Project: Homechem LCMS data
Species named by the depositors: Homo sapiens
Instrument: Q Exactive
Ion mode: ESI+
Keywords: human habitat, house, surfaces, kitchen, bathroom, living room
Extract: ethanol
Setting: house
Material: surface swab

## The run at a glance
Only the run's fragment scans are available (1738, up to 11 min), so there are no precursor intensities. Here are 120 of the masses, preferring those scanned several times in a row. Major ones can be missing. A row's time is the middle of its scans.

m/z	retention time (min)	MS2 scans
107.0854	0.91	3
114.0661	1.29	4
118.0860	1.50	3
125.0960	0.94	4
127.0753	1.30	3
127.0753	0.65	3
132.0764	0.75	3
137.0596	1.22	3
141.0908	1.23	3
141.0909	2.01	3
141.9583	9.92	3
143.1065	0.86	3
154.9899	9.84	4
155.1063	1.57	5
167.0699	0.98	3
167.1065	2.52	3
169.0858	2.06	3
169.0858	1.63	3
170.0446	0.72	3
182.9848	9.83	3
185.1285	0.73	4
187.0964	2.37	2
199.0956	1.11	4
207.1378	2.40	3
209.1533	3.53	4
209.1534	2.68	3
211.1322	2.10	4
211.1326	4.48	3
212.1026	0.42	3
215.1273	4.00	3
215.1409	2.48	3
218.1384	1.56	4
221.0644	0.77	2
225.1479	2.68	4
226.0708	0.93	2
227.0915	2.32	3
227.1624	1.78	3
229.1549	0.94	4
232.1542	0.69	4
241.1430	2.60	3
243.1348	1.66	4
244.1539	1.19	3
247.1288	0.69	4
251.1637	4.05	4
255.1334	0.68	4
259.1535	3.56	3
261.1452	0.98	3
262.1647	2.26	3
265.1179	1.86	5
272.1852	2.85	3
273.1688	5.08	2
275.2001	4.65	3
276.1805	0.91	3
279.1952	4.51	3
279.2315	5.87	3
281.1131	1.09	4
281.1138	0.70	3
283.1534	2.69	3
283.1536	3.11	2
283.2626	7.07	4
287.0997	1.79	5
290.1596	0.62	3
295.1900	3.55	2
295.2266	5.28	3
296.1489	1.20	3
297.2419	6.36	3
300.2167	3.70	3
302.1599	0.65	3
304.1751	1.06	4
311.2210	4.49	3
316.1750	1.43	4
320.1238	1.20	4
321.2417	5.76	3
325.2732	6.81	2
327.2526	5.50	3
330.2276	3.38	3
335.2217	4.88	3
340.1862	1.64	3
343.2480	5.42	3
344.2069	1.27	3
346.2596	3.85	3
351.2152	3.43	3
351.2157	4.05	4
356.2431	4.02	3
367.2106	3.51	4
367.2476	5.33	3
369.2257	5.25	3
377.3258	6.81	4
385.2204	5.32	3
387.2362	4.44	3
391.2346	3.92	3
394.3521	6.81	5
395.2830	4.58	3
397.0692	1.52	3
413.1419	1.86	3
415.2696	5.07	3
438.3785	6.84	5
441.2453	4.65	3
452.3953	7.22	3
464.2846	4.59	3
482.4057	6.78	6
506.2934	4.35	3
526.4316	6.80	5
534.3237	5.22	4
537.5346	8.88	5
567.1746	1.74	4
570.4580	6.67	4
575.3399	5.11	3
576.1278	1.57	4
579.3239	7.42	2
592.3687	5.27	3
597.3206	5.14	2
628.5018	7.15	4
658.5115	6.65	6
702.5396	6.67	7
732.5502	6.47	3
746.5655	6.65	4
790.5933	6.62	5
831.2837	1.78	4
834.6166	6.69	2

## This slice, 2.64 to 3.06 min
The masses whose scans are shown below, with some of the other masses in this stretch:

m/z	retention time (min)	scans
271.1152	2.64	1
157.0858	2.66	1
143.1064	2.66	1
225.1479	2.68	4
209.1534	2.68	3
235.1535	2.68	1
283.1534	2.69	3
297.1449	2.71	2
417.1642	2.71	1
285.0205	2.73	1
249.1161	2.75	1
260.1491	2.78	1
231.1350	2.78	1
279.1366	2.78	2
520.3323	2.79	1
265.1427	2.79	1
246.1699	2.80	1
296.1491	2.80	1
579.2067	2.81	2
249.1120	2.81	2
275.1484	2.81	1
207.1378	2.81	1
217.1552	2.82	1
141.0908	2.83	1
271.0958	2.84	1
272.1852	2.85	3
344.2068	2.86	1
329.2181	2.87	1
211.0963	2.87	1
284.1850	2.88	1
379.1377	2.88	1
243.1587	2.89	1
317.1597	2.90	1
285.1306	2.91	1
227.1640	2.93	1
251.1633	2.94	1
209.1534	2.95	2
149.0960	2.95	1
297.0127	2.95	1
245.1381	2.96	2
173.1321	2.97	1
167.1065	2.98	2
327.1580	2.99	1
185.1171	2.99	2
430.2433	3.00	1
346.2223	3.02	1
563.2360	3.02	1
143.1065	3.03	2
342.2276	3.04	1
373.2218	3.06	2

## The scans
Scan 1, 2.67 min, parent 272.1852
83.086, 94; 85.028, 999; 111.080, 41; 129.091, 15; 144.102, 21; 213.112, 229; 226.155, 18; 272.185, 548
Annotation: CAR 7:1, C14H25NO4, [M+H]+; acylcarnitine by its class-specific fragments.
Peak formulas, by exact mass:
- 272.185 precursor
- 213.112 C11H17O4+ (C3H9N lost)
- 111.080 C7H11O+
- 85.028 C4H5O2+
- 83.086 C6H11+

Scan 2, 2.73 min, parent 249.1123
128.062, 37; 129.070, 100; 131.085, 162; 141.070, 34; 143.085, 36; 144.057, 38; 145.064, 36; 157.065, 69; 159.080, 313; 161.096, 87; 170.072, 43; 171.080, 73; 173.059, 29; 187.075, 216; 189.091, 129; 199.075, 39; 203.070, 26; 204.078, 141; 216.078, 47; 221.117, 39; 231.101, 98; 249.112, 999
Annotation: Composition C14H17O4+; not identified further. (p = 1.00).
Peak formulas, by exact mass:
- 249.112 precursor
- 231.101 C14H15O3+ (H2O lost)
- 221.117 C13H17O3+ (CO lost)
- 216.078 C13H12O3+•
- 204.078 C12H12O3+•
- 203.070 C12H11O3+ (C2H6O lost)
- 199.075 C13H11O2+
- 189.091 C12H13O2+ (C2H4O2 lost)
- 187.075 C12H11O2+ (C2H6O2 lost)
- 173.059 C11H9O2+ (C3H8O2 lost)
- 171.080 C12H11O+ (C2H6O3 lost)
- 170.072 C12H10O+•
- 161.096 C11H13O+ (C3H4O3 lost)
- 159.080 C11H11O+ (C3H6O3 lost)
- 157.065 C11H9O+ (C3H8O3 lost)
- 145.064 C10H9O+
- 144.057 C10H8O+•
- 143.085 C11H11+
- 141.070 C11H9+
- 131.085 C10H11+
- 129.070 C10H9+
- 128.062 C10H8+•

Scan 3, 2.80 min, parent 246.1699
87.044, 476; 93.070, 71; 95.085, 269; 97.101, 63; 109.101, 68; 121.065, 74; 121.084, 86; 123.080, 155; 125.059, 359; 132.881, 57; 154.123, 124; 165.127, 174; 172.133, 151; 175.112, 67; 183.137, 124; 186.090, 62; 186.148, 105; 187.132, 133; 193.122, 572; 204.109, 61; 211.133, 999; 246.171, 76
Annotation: Likely formula C12H20O4 ([M+NH4]+, ion C12H24NO4+). (p = 0.95).
Peak formulas, by exact mass:
- 246.171 precursor
- 211.133 C12H19O3+ (H2O + NH3 lost)
- 193.122 C12H17O2+ (2 H2O + NH3 lost)
- 187.132 C10H19O3+ (C2H5NO lost)
- 186.148 C10H20NO2+ (C2H4O2 lost)
- 183.137 C11H19O2+ (CH5NO2 lost)
- 175.112 C12H15O+
- 172.133 C9H18NO2+ (C3H6O2 lost)
- 165.127 C11H17O+
- 154.123 C9H16NO+ (C3H8O3 lost)
- 125.059 C7H9O2+
- 123.080 C8H11O+
- 121.065 C8H9O+
- 109.101 C8H13+
- 97.101 C7H13+
- 95.085 C7H11+
- 93.070 C7H9+
- 87.044 C4H7O2+

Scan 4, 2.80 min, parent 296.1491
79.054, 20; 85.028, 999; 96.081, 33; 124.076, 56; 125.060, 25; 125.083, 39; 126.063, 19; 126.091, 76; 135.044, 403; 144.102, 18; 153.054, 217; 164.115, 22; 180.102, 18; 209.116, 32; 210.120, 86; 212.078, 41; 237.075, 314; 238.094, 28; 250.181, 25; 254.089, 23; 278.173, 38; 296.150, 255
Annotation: Composition C15H22NO5+; not identified further. (p = 0.98).
Peak formulas, by exact mass:
- 296.150 precursor
- 237.075 C12H13O5+ (C3H9N lost)
- 153.054 C8H9O3+
- 135.044 C8H7O2+
- 126.091 C7H12NO+
- 124.076 C7H10NO+
- 85.028 C4H5O2+

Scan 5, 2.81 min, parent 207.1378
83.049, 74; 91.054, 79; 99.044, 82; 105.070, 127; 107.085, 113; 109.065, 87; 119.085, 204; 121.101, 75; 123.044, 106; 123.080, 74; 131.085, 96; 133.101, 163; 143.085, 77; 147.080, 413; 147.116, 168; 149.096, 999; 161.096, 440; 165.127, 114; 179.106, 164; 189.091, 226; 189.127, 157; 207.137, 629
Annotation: Composition C13H19O2+; not identified further. (p = 1.00).
Peak formulas, by exact mass:
- 207.137 precursor
- 189.127 C13H17O+ (H2O lost)
- 179.106 C11H15O2+ (C2H4 lost)
- 165.127 C11H17O+ (C2H2O lost)
- 161.096 C11H13O+ (C2H6O lost)
- 149.096 C10H13O+ (C3H6O lost)
- 147.116 C11H15+ (C2H4O2 lost)
- 147.080 C10H11O+ (C3H8O lost)
- 143.085 C11H11+
- 133.101 C10H13+ (C3H6O2 lost)
- 131.085 C10H11+ (C3H8O2 lost)
- 123.080 C8H11O+ (C5H8O lost)
- 123.044 C7H7O2+ (C6H12 lost)
- 121.101 C9H13+ (C4H6O2 lost)
- 119.085 C9H11+ (C4H8O2 lost)
- 109.065 C7H9O+ (C6H10O lost)
- 107.085 C8H11+
- 105.070 C8H9+
- 99.044 C5H7O2+
- 91.054 C7H7+
- 83.049 C5H7O+

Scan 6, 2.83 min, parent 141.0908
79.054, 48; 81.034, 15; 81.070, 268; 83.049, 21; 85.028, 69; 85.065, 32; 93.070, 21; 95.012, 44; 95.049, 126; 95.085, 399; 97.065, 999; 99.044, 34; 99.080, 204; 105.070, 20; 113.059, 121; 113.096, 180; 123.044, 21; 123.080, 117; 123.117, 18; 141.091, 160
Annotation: Composition C8H13O2+; not identified further. (p = 1.00).
Peak formulas, by exact mass:
- 141.091 precursor
- 123.080 C8H11O+ (H2O lost)
- 113.096 C7H13O+ (CO lost)
- 113.059 C6H9O2+ (C2H4 lost)
- 99.080 C6H11O+ (C2H2O lost)
- 97.065 C6H9O+ (C2H4O lost)
- 95.085 C7H11+ (CH2O2 lost)
- 95.049 C6H7O+ (C2H6O lost)
- 85.028 C4H5O2+ (C4H8 lost)
- 81.070 C6H9+ (C2H4O2 lost)
- 79.054 C6H7+ (C2H6O2 lost)

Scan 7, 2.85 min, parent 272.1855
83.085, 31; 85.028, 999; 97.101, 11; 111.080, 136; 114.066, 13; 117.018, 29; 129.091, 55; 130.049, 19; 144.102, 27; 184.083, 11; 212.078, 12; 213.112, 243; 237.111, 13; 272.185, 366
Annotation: CAR 7:1, C14H25NO4, [M+H]+; acylcarnitine by its class-specific fragments. Double-bond position and branching are not determined.
Peak formulas, by exact mass:
- 272.185 precursor
- 213.112 C11H17O4+ (C3H9N lost)
- 129.091 C7H13O2+
- 111.080 C7H11O+
- 85.028 C4H5O2+

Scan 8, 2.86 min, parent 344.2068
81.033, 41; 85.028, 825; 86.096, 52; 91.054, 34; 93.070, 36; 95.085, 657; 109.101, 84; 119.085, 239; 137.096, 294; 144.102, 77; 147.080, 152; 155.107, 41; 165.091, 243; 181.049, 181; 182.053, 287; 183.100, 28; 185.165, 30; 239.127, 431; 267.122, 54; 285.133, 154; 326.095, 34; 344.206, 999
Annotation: [M+H]+ of CAR 10:2;O2, C17H29NO6 (rule-based lipid annotation).
Peak formulas, by exact mass:
- 344.206 precursor
- 285.133 C14H21O6+ (C3H9N lost)
- 267.122 C14H19O5+
- 239.127 C13H19O4+
- 181.049 C9H9O4+
- 165.091 C10H13O2+
- 155.107 C9H15O2+
- 147.080 C10H11O+
- 144.102 C7H14NO2+
- 137.096 C9H13O+
- 119.085 C9H11+
- 109.101 C8H13+
- 95.085 C7H11+
- 93.070 C7H9+
- 91.054 C7H7+
- 86.096 C5H12N+
- 85.028 C4H5O2+
- 81.033 C5H5O+

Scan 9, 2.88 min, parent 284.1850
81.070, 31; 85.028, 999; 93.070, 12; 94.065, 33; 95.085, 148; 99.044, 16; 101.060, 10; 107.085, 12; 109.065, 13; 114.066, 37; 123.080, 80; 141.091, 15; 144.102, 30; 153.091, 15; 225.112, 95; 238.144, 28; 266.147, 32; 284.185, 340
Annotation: CAR 8:2, C15H25NO4, [M+H]+; acylcarnitine by its class-specific fragments. The chain is known only by its carbons and double bonds.
Peak formulas, by exact mass:
- 284.185 precursor
- 225.112 C12H17O4+ (C3H9N lost)
- 123.080 C8H11O+
- 95.085 C7H11+
- 85.028 C4H5O2+

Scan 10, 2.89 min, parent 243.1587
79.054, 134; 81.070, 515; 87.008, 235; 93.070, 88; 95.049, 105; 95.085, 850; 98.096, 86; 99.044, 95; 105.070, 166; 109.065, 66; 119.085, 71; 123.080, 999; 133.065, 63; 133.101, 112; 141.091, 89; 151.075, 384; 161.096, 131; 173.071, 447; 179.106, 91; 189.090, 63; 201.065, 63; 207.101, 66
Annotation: Likely formula C13H22O4 ([M+H]+, ion C13H23O4+). (p = 0.84).
Peak formulas, by exact mass:
- 179.106 C11H15O2+
- 161.096 C11H13O+
- 141.091 C8H13O2+
- 133.101 C10H13+
- 133.065 C9H9O+
- 123.080 C8H11O+
- 119.085 C9H11+
- 109.065 C7H9O+
- 105.070 C8H9+
- 99.044 C5H7O2+
- 95.085 C7H11+
- 95.049 C6H7O+
- 93.070 C7H9+
- 87.008 C3H3O3+
- 81.070 C6H9+
- 79.054 C6H7+

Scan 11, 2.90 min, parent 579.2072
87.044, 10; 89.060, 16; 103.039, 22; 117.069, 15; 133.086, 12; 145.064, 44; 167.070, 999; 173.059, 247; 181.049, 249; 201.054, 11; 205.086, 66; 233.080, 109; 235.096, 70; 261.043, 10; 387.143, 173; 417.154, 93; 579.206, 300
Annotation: Composition C28H35O13+; not identified further. (p = 1.00). Class: Lignan glycosides.
Peak formulas, by exact mass:
- 579.206 precursor
- 417.154 C22H25O8+
- 387.143 C21H23O7+
- 235.096 C13H15O4+
- 233.080 C13H13O4+
- 205.086 C12H13O3+
- 181.049 C9H9O4+
- 173.059 C11H9O2+
- 167.070 C9H11O3+
- 145.064 C10H9O+

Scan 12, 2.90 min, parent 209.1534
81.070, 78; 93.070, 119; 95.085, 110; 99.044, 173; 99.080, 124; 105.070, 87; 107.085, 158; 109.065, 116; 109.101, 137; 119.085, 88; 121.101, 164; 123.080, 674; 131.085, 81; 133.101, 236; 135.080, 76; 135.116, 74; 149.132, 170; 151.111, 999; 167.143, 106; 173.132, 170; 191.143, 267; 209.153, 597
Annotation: Composition C13H21O2+; not identified further. (p = 1.00).
Peak formulas, by exact mass:
- 209.153 precursor
- 191.143 C13H19O+ (H2O lost)
- 173.132 C13H17+ (2 H2O lost)
- 167.143 C11H19O+ (C2H2O lost)
- 151.111 C10H15O+ (C3H6O lost)
- 149.132 C11H17+ (C2H4O2 lost)
- 135.116 C10H15+ (C3H6O2 lost)
- 133.101 C10H13+ (C3H8O2 lost)
- 131.085 C10H11+
- 123.080 C8H11O+ (C5H10O lost)
- 121.101 C9H13+ (C4H8O2 lost)
- 119.085 C9H11+ (C4H10O2 lost)
- 109.101 C8H13+
- 109.065 C7H9O+
- 107.085 C8H11+
- 105.070 C8H9+
- 99.080 C6H11O+
- 99.044 C5H7O2+
- 95.085 C7H11+
- 93.070 C7H9+
- 81.070 C6H9+

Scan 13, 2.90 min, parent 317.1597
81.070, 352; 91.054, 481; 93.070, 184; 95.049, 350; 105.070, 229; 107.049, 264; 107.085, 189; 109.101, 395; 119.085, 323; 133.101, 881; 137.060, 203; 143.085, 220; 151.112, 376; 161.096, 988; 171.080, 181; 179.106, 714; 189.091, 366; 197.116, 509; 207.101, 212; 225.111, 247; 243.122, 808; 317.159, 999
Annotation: Small ions: 151.112 C10H15O+, 133.101 C10H13+, 119.085 C9H11+, 109.101 C8H13+, 107.085 C8H11+, 107.049 C7H7O+, 105.070 C8H9+, 95.049 C6H7O+, 93.070 C7H9+, 91.054 C7H7+, 81.070 C6H9+.

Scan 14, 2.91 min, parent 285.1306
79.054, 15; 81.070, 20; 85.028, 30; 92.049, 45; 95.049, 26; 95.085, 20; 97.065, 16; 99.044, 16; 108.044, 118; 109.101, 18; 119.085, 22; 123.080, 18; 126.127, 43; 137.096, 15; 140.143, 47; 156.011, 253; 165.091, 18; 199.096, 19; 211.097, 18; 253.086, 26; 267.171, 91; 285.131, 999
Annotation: Tentative composition C12H22NaO6+. This ion alone may not settle the call.

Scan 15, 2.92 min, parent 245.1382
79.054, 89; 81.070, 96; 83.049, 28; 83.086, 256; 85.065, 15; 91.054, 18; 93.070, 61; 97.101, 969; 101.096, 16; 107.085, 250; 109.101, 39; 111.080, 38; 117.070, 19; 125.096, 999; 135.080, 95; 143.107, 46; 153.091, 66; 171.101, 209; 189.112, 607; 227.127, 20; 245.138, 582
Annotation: Composition C12H21O5+; not identified further. (p = 0.99).
Peak formulas, by exact mass:
- 245.138 precursor
- 189.112 C9H17O4+ (C3H4O lost)
- 171.101 C9H15O3+ (C3H6O2 lost)
- 153.091 C9H13O2+ (C3H8O3 lost)
- 143.107 C8H15O2+
- 107.085 C8H11+
- 97.101 C7H13+
- 93.070 C7H9+
- 83.086 C6H11+
- 81.070 C6H9+
- 79.054 C6H7+

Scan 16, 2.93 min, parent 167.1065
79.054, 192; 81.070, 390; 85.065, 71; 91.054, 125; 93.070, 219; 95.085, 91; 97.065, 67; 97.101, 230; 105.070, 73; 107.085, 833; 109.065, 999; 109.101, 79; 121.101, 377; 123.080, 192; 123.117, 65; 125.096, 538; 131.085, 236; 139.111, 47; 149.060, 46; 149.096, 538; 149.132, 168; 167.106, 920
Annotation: Composition C10H15O2+; not identified further. (p = 1.00).
Peak formulas, by exact mass:
- 167.106 precursor
- 149.096 C10H13O+ (H2O lost)
- 139.111 C9H15O+ (CO lost)
- 131.085 C10H11+ (2 H2O lost)
- 123.117 C9H15+ (CO2 lost)
- 123.080 C8H11O+ (C2H4O lost)
- 121.101 C9H13+ (CH2O2 lost)
- 109.101 C8H13+ (C2H2O2 lost)
- 109.065 C7H9O+ (C3H6O lost)
- 107.085 C8H11+ (C2H4O2 lost)
- 105.070 C8H9+ (C2H6O2 lost)
- 97.101 C7H13+ (C3H2O2 lost)
- 97.065 C6H9O+ (C4H6O lost)
- 95.085 C7H11+ (C3H4O2 lost)
- 93.070 C7H9+ (C3H6O2 lost)
- 91.054 C7H7+ (C3H8O2 lost)
- 85.065 C5H9O+ (C5H6O lost)
- 81.070 C6H9+ (C4H6O2 lost)
- 79.054 C6H7+ (C4H8O2 lost)

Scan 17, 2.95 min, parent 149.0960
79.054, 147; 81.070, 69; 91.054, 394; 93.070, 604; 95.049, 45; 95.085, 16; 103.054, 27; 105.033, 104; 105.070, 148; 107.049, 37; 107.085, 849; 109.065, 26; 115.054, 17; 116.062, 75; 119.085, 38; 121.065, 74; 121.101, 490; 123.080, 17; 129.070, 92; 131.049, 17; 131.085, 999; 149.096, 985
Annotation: Composition C10H13O+; not identified further. (p = 1.00).
Peak formulas, by exact mass:
- 149.096 precursor
- 131.085 C10H11+ (H2O lost)
- 121.101 C9H13+ (CO lost)
- 121.065 C8H9O+ (C2H4 lost)
- 107.085 C8H11+ (C2H2O lost)
- 105.070 C8H9+ (C2H4O lost)
- 105.033 C7H5O+ (C3H8 lost)
- 95.049 C6H7O+ (C4H6 lost)
- 93.070 C7H9+ (C3H4O lost)
- 91.054 C7H7+ (C3H6O lost)
- 81.070 C6H9+ (C4H4O lost)
- 79.054 C6H7+ (C4H6O lost)

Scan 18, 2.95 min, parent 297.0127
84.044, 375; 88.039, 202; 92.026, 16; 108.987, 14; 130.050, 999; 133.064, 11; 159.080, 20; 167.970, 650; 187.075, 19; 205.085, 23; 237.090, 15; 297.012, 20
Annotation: Precursor loses C5H7NO3 to 167.970. Small ions: 130.050 C5H8NO3+, 88.039 C3H6NO2+, 84.044 C4H6NO+.

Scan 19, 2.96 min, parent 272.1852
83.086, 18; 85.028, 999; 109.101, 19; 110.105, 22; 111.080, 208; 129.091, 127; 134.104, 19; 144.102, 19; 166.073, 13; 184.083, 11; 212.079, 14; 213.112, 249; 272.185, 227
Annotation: acylcarnitine; CAR 7:1; C14H25NO4; [M+H]+.
Peak formulas, by exact mass:
- 272.185 precursor
- 213.112 C11H17O4+ (C3H9N lost)
- 129.091 C7H13O2+
- 111.080 C7H11O+
- 85.028 C4H5O2+

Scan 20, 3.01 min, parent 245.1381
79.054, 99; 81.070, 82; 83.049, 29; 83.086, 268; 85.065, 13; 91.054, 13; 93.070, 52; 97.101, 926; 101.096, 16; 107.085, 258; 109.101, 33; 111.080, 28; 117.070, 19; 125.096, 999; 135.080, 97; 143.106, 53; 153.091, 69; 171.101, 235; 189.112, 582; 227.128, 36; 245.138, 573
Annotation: Composition C12H21O5+; not identified further. (p = 0.99).
Peak formulas, by exact mass:
- 245.138 precursor
- 189.112 C9H17O4+ (C3H4O lost)
- 171.101 C9H15O3+ (C3H6O2 lost)
- 153.091 C9H13O2+ (C3H8O3 lost)
- 143.106 C8H15O2+
- 107.085 C8H11+
- 97.101 C7H13+
- 93.070 C7H9+
- 83.086 C6H11+
- 81.070 C6H9+
- 79.054 C6H7+

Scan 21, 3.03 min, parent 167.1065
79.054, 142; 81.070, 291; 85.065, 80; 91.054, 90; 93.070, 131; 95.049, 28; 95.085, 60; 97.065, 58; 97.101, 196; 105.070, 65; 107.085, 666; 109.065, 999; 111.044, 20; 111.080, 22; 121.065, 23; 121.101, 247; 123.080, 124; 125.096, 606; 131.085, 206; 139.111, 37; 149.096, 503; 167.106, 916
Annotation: Composition C10H15O2+; not identified further. (p = 1.00).
Peak formulas, by exact mass:
- 167.106 precursor
- 149.096 C10H13O+ (H2O lost)
- 131.085 C10H11+ (2 H2O lost)
- 123.080 C8H11O+ (C2H4O lost)
- 121.101 C9H13+ (CH2O2 lost)
- 109.065 C7H9O+ (C3H6O lost)
- 107.085 C8H11+ (C2H4O2 lost)
- 105.070 C8H9+ (C2H6O2 lost)
- 97.101 C7H13+ (C3H2O2 lost)
- 97.065 C6H9O+ (C4H6O lost)
- 95.085 C7H11+ (C3H4O2 lost)
- 93.070 C7H9+ (C3H6O2 lost)
- 91.054 C7H7+ (C3H8O2 lost)
- 85.065 C5H9O+ (C5H6O lost)
- 81.070 C6H9+ (C4H6O2 lost)
- 79.054 C6H7+ (C4H8O2 lost)

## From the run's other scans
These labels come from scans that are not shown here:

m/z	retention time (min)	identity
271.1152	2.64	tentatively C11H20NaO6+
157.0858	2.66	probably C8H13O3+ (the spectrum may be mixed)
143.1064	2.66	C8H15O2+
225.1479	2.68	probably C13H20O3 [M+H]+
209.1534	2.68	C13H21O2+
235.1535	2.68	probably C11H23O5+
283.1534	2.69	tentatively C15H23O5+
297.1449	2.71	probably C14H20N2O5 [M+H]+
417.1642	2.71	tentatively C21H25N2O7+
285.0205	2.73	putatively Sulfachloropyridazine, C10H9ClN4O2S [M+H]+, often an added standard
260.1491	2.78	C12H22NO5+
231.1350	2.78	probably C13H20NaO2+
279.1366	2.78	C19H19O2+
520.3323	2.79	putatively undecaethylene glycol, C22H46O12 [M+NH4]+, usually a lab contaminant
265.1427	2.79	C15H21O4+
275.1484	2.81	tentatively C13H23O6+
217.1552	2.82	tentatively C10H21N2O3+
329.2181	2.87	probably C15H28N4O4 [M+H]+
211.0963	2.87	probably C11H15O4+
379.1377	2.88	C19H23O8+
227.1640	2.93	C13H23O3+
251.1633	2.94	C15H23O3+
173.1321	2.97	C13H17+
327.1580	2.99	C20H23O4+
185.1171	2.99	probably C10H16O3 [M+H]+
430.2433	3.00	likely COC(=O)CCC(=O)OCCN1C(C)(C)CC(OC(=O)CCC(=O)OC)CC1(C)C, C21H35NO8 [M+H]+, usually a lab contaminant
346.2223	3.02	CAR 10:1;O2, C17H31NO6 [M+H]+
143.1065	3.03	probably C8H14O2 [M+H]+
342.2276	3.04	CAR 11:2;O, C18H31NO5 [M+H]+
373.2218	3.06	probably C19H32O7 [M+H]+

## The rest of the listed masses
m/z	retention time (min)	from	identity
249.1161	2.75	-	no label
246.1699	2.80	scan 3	probably C12H20O4 [M+NH4]+
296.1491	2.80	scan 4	C15H22NO5+
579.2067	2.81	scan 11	C28H35O13+
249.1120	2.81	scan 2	C14H17O4+
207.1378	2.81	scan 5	C13H19O2+
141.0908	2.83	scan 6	C8H13O2+
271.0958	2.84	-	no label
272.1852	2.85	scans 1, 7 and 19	CAR 7:1, C14H25NO4 [M+H]+
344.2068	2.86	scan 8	CAR 10:2;O2, C17H29NO6 [M+H]+
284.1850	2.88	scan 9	CAR 8:2, C15H25NO4 [M+H]+
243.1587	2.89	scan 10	probably C13H22O4 [M+H]+
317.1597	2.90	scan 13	no label
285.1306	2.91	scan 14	tentatively C12H22NaO6+
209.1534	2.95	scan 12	C13H21O2+
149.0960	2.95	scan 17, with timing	probably [M+H-2H2O]+ of the molecule that gives 185.1171 (C10H16O3)
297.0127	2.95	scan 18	no label
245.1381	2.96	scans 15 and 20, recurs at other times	C12H21O5+ (perhaps background, or a peak's tail)
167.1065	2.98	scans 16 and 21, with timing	probably [M+H-H2O]+ of the molecule that gives 185.1171 (C10H16O3)
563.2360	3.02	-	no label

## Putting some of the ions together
- At 2.99 min, 3 masses probably come from one molecule, C10H16O3: 185.1171 [M+H]+, 167.1065 [M+H-H2O]+ and 149.0960 [M+H-2H2O]+.